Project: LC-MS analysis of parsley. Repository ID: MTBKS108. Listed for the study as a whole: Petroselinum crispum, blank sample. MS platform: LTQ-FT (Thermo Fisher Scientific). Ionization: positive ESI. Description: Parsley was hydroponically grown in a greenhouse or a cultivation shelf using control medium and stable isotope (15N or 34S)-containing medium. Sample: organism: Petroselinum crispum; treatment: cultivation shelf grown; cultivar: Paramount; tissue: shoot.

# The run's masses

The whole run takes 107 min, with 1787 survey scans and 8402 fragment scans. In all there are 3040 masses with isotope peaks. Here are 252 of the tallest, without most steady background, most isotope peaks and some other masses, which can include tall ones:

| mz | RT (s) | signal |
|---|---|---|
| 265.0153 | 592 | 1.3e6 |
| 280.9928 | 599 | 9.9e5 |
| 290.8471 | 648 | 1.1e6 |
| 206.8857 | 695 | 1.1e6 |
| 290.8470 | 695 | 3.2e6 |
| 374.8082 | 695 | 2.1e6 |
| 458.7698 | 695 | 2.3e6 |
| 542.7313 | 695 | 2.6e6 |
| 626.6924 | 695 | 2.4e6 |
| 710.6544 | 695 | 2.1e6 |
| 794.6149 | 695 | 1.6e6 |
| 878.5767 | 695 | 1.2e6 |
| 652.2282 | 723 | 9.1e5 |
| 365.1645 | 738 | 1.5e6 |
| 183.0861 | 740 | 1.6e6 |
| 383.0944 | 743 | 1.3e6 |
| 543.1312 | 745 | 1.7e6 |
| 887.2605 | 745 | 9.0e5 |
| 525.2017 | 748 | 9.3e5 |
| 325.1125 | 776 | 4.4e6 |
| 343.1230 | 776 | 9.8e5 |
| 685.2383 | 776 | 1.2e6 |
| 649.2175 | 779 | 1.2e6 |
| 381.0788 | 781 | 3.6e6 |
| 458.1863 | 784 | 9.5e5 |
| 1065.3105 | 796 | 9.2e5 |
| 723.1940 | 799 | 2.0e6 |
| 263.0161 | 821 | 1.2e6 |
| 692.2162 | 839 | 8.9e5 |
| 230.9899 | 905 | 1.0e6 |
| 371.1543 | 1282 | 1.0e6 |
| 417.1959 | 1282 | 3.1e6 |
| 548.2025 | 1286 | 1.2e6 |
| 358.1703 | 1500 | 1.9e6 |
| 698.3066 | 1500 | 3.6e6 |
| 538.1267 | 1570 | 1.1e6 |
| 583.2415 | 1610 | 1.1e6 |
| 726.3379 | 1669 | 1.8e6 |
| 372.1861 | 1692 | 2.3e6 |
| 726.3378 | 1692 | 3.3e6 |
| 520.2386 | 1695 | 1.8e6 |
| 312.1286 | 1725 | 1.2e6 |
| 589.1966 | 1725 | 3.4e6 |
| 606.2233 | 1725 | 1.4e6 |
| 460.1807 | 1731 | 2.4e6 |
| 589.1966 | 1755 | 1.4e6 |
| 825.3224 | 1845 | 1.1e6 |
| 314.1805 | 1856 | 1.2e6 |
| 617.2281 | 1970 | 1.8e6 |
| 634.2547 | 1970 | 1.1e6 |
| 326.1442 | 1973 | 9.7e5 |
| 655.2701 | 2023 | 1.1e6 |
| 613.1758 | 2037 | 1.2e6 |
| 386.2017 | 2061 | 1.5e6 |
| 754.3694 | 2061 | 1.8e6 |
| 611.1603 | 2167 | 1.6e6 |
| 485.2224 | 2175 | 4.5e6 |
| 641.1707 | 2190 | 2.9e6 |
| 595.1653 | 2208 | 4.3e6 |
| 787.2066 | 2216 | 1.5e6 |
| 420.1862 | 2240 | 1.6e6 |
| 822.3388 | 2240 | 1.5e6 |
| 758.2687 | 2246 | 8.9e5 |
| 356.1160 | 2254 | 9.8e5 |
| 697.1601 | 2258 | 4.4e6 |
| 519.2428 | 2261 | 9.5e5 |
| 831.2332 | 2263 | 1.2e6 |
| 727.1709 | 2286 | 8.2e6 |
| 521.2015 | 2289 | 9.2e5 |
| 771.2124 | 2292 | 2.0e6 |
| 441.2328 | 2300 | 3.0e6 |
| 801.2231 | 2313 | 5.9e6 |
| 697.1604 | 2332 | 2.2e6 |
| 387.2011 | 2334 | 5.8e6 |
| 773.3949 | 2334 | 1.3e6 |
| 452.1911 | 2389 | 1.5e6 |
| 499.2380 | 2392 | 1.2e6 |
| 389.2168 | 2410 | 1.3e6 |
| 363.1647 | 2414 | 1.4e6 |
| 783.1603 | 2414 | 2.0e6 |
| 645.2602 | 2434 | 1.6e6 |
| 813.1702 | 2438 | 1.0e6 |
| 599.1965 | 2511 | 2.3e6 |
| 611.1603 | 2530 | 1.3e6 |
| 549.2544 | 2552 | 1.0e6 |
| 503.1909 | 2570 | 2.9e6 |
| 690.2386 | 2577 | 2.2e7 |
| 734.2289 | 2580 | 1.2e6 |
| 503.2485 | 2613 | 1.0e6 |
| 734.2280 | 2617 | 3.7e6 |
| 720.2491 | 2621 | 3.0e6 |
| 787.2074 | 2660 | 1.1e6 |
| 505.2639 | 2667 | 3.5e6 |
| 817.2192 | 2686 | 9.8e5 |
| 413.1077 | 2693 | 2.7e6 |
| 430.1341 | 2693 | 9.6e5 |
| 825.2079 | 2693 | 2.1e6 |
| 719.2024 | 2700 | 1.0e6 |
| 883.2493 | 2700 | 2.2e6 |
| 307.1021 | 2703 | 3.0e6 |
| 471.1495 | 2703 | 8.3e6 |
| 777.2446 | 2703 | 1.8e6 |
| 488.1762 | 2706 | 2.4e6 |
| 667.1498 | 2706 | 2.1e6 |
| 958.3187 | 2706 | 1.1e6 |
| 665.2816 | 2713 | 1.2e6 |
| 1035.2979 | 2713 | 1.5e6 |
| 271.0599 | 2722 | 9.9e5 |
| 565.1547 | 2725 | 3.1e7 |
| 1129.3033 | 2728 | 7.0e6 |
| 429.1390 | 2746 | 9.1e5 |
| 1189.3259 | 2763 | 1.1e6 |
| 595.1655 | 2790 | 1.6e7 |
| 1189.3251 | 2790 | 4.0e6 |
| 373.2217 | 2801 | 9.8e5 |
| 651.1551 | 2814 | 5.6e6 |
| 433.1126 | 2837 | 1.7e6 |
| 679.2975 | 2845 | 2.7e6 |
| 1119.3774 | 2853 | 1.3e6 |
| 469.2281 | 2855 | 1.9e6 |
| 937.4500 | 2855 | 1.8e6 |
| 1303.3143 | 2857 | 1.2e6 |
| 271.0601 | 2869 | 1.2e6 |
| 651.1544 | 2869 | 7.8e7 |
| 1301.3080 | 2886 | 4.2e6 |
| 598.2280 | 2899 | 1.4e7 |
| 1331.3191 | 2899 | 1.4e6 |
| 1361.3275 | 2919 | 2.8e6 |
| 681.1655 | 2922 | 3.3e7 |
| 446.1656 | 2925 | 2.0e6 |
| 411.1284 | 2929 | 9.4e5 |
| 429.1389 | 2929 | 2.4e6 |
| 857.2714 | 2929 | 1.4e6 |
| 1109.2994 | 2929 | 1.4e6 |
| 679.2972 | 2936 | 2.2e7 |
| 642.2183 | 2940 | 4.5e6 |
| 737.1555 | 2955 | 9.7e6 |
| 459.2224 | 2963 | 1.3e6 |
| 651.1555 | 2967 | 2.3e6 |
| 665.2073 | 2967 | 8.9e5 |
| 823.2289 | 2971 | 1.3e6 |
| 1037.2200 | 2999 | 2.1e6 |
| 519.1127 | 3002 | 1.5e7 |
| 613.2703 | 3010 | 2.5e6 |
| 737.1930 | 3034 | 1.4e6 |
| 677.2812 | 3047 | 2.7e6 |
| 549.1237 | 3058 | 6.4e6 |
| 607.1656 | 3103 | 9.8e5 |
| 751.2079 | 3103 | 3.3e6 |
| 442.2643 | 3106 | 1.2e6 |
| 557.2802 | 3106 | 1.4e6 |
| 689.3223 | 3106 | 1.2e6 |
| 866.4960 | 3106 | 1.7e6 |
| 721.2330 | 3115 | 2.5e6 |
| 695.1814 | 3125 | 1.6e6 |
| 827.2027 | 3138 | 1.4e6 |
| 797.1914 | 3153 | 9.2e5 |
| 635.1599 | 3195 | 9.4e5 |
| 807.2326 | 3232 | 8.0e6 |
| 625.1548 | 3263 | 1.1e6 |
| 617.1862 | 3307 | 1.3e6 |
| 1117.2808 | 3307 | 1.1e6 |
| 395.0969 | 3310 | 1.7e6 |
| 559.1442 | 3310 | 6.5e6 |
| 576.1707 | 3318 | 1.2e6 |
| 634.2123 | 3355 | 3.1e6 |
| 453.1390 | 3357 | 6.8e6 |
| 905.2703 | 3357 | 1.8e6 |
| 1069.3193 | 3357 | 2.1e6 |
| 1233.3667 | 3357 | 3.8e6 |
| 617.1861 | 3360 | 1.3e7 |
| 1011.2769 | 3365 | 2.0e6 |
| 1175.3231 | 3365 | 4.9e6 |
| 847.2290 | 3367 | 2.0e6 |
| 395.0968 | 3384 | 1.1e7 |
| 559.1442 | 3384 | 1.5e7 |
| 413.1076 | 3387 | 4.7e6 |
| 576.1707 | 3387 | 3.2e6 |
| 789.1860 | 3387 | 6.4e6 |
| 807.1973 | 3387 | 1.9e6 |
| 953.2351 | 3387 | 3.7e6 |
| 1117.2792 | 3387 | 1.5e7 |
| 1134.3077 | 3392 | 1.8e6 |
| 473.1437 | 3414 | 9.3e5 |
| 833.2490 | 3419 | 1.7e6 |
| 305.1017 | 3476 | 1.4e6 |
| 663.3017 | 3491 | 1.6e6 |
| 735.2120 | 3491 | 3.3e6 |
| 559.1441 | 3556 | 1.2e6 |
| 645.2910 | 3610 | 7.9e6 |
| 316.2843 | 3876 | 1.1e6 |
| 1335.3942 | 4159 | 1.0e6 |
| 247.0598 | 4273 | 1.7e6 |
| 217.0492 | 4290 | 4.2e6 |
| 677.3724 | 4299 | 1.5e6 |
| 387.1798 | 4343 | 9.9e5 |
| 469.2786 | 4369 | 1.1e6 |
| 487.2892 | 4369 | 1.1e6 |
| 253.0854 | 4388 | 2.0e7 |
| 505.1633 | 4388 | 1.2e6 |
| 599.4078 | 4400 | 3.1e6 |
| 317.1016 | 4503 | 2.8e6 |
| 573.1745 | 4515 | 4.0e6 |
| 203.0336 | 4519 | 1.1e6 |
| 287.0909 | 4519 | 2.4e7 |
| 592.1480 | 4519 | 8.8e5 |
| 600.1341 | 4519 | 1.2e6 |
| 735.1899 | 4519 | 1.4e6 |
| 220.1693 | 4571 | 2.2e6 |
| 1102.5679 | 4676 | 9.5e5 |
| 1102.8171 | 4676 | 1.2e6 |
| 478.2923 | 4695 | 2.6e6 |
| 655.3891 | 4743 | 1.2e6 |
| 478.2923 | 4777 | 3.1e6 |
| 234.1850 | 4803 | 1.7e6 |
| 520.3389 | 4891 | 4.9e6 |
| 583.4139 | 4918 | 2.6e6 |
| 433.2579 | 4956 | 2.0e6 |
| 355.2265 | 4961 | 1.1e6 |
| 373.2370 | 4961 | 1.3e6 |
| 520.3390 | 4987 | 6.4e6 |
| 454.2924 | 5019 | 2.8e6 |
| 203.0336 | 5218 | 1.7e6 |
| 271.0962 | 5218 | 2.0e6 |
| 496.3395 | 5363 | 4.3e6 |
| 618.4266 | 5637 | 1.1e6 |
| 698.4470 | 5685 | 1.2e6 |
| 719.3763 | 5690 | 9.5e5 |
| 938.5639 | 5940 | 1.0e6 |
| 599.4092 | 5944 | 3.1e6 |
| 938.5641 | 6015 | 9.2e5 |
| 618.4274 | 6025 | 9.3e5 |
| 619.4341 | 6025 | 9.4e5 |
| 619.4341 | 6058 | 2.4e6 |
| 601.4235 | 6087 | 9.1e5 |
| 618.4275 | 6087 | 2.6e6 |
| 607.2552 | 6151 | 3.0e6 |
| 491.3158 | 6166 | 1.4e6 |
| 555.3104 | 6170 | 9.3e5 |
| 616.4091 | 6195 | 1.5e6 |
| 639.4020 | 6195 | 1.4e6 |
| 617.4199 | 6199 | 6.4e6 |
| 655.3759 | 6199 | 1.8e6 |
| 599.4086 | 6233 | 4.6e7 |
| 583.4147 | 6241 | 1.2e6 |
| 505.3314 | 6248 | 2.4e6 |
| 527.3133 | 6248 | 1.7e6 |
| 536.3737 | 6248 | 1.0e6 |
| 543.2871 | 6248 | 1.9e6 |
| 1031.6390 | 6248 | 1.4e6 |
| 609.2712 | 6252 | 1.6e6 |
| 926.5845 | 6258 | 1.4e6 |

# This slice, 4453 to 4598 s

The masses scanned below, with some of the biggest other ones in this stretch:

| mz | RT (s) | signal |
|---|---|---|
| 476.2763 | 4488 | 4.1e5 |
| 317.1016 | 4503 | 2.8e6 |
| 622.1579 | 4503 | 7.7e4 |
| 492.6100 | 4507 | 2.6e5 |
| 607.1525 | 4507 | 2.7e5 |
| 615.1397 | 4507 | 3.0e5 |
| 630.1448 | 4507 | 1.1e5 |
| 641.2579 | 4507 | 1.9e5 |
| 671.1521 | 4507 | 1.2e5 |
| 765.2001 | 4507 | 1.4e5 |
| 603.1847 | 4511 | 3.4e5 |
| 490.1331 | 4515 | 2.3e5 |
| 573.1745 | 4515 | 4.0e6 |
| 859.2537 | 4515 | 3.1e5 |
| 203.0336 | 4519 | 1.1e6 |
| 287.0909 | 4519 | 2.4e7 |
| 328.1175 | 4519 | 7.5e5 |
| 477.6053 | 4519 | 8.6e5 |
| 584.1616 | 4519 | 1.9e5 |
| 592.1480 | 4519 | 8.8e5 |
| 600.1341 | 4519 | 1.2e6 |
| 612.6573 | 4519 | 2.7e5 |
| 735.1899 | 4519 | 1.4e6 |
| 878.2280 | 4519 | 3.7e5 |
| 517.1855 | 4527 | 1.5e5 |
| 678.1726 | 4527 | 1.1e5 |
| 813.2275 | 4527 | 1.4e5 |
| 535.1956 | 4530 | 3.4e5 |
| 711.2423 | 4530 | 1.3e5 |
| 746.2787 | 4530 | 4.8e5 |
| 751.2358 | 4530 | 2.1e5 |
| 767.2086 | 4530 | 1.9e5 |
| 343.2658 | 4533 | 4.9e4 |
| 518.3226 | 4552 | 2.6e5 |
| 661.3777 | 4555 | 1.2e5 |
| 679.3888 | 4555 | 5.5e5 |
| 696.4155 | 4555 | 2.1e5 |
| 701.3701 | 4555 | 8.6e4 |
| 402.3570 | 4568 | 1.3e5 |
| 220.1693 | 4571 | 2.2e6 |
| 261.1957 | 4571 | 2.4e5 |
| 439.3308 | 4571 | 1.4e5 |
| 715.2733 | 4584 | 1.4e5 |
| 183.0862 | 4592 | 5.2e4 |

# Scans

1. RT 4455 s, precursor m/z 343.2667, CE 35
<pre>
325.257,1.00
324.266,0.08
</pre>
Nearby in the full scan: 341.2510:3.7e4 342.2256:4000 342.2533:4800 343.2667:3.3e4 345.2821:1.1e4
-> Losses from the precursor: H2O to 325.257. Tentative formulas, best first: C20H39O2S+ 0.10. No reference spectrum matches.

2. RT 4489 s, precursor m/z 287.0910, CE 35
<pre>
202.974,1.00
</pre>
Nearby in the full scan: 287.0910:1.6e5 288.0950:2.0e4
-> Best ion formula, uncertain: C16H15O5+. This scan alone may not settle the call. Some main peaks are unassigned, so the spectrum may be mixed.

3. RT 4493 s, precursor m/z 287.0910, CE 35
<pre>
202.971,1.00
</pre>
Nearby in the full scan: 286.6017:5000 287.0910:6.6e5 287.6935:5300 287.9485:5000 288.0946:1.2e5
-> Best ion formula, uncertain: C16H15O5+. This scan alone may not settle the call. Some main peaks are unassigned, so the spectrum may be mixed.

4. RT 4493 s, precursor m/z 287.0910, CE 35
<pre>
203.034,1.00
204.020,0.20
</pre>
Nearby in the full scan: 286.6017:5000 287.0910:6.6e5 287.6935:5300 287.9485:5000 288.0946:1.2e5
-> Best ion formula, uncertain: C16H15O5+. Class: Coumarins and derivatives.
Annotated peaks:
  m/z 203.034 C11H7O4+ (C5H8O lost)
Ranked candidates for C16H14O5 [M+H]+:
  Oxypeucedanin, CC1(C)OC1COc1c2ccoc2cc2oc(=O)ccc12: 0.26
  Pabulenol, C=C(C)C(O)COc1c2ccoc2cc2oc(=O)ccc12: 0.04
  none of these: 0.70

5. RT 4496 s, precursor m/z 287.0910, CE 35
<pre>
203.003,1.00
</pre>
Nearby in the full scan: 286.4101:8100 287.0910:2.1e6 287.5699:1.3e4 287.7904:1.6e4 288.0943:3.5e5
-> Best ion formula, uncertain: C16H15O5+. This scan alone may not settle the call. Some main peaks are unassigned, so the spectrum may be mixed.

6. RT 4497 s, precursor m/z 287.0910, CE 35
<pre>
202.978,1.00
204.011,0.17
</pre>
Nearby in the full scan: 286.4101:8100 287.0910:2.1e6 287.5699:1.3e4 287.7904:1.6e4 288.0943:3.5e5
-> Best ion formula, uncertain: C16H15O5+. This scan alone may not settle the call. Some main peaks are unassigned, so the spectrum may be mixed.

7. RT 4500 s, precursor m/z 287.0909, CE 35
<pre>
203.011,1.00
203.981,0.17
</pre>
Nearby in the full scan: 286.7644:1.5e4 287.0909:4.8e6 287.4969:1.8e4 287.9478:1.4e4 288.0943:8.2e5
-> Best ion formula, uncertain: C16H15O5+. This scan alone may not settle the call.

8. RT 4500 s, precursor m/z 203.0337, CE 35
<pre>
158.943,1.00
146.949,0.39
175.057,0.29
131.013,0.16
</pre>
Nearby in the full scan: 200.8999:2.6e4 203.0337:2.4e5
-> Comes out with scan 4, whose fragments include this mass, so it may be a piece broken off in the ion source. From this scan alone: Best ion formula, uncertain: C11H7O4+. Some main peaks are unassigned, so the spectrum may be mixed.

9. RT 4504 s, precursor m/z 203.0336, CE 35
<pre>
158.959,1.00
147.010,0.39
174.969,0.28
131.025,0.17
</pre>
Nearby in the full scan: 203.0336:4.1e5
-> Comes out with scan 4, whose fragments include this mass, so it may be a piece formed before the scan. Going by this scan only: Reads as inorganic or metal-containing ion.

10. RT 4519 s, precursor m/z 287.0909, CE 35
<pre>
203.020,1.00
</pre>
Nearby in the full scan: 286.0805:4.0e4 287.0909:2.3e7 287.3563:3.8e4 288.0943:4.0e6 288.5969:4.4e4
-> Best ion formula, uncertain: C16H15O5+. This scan alone may not settle the call. Some main peaks are unassigned, so the spectrum may be mixed.

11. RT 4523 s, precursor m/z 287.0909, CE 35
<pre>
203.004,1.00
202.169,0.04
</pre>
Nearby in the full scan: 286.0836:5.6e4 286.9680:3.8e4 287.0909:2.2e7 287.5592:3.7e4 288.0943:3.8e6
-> Best ion formula, uncertain: C16H15O5+. This scan alone may not settle the call. Some main peaks are unassigned, so the spectrum may be mixed.

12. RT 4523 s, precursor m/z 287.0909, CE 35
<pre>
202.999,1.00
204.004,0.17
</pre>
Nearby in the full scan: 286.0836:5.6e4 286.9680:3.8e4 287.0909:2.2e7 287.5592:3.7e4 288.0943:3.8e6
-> Best ion formula, uncertain: C16H15O5+. This scan alone may not settle the call.

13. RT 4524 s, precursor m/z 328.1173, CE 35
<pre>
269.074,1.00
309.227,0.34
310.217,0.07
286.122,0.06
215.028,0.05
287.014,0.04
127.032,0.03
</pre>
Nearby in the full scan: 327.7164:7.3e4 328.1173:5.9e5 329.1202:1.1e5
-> Best ion formula, uncertain: C18H18NO5+. Another ion of the same compound would help confirm this. Some main peaks are unassigned, so the spectrum may be mixed.

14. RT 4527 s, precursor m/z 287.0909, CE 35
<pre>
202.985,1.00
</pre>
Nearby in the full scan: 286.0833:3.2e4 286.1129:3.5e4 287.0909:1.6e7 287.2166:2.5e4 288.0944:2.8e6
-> Best ion formula, uncertain: C16H15O5+. This scan alone may not settle the call. Some main peaks are unassigned, so the spectrum may be mixed.

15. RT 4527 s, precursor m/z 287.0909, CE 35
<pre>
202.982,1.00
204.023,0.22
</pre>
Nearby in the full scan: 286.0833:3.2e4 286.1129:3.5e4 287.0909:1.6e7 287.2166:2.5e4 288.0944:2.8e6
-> Best ion formula, uncertain: C16H15O5+. This scan alone may not settle the call. Some main peaks are unassigned, so the spectrum may be mixed.

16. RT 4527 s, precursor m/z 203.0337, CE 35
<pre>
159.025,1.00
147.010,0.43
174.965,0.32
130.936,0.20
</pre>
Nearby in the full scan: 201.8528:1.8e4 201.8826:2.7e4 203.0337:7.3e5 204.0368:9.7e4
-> This mass peaks at the same time as that of scan 4, which has this ion among its fragments, so it may be a piece broken off in the ion source. From this scan alone: Best ion formula, uncertain: C11H7O4+. Possibly formed in the source. Some main peaks are unassigned, so the spectrum may be mixed.

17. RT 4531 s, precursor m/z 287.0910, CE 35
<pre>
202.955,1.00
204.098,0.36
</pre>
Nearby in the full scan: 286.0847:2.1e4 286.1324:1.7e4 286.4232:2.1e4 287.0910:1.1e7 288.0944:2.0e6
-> Best ion formula, uncertain: C16H15O5+. This scan alone may not settle the call. Some main peaks are unassigned, so the spectrum may be mixed.

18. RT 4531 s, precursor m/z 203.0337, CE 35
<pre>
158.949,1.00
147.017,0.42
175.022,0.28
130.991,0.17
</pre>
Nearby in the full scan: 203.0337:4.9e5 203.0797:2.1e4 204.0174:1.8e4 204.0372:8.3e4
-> This mass peaks at the same time as that of scan 4, which has this ion among its fragments, so it may be a piece formed before the scan. Without that clue: Best ion formula, uncertain: C11H7O4+. Possibly formed in the source. Some main peaks are unassigned, so the spectrum may be mixed.

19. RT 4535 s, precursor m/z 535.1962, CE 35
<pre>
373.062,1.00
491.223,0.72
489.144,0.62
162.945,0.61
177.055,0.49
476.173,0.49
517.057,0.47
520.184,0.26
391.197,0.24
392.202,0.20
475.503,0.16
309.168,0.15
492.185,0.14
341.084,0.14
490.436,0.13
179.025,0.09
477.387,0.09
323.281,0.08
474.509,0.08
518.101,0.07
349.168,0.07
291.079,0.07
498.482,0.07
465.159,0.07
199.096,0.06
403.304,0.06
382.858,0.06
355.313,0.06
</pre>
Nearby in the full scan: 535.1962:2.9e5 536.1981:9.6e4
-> No formula scored well. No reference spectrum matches.

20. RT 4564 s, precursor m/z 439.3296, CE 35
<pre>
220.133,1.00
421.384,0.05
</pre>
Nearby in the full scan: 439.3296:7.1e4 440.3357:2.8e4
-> Best ion formula, uncertain: C28H43N2O2+. This scan alone may not settle the call.
Annotated peaks:
  m/z 220.133 C13H18NO2+

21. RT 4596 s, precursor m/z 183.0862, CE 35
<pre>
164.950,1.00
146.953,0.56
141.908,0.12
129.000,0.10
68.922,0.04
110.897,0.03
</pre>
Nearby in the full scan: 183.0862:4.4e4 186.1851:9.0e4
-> Best ion formula, uncertain: C6H15O6+. Some main peaks are unassigned, so the spectrum may be mixed.

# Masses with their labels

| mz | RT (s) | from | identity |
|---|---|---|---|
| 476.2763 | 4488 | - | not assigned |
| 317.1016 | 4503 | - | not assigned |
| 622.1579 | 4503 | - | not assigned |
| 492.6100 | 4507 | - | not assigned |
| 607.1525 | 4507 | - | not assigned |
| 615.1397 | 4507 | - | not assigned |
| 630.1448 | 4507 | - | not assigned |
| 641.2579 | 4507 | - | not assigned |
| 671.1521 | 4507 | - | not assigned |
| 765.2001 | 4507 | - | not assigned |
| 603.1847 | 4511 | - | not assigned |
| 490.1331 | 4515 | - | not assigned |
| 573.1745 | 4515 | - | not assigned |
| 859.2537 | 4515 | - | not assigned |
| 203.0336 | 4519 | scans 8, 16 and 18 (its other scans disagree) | tentatively C11H7O4+ (the spectrum may be mixed) |
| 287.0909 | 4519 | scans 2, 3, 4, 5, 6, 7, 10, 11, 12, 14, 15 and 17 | tentatively C16H15O5+ (the spectrum may be mixed) |
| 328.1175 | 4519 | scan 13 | tentatively C18H18NO5+ (the spectrum may be mixed) |
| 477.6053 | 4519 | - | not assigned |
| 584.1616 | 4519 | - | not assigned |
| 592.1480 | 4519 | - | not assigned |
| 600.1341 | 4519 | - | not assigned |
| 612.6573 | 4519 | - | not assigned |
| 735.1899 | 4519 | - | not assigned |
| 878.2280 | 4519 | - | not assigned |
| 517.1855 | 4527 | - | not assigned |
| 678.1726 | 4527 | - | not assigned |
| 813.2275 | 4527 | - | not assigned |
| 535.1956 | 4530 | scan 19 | not assigned |
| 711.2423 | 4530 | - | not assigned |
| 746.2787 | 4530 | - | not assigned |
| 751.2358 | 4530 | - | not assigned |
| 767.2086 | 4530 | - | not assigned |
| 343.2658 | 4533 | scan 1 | not assigned |
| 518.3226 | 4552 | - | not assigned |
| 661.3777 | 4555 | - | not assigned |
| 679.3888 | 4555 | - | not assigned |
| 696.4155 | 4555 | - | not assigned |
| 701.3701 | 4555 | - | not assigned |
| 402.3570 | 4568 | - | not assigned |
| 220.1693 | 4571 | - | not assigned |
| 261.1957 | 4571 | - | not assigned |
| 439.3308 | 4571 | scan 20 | tentatively C28H43N2O2+ |
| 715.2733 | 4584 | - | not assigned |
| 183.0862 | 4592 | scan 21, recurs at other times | tentatively C6H15O6+ (the spectrum may be mixed) (perhaps background, or a peak's tail) |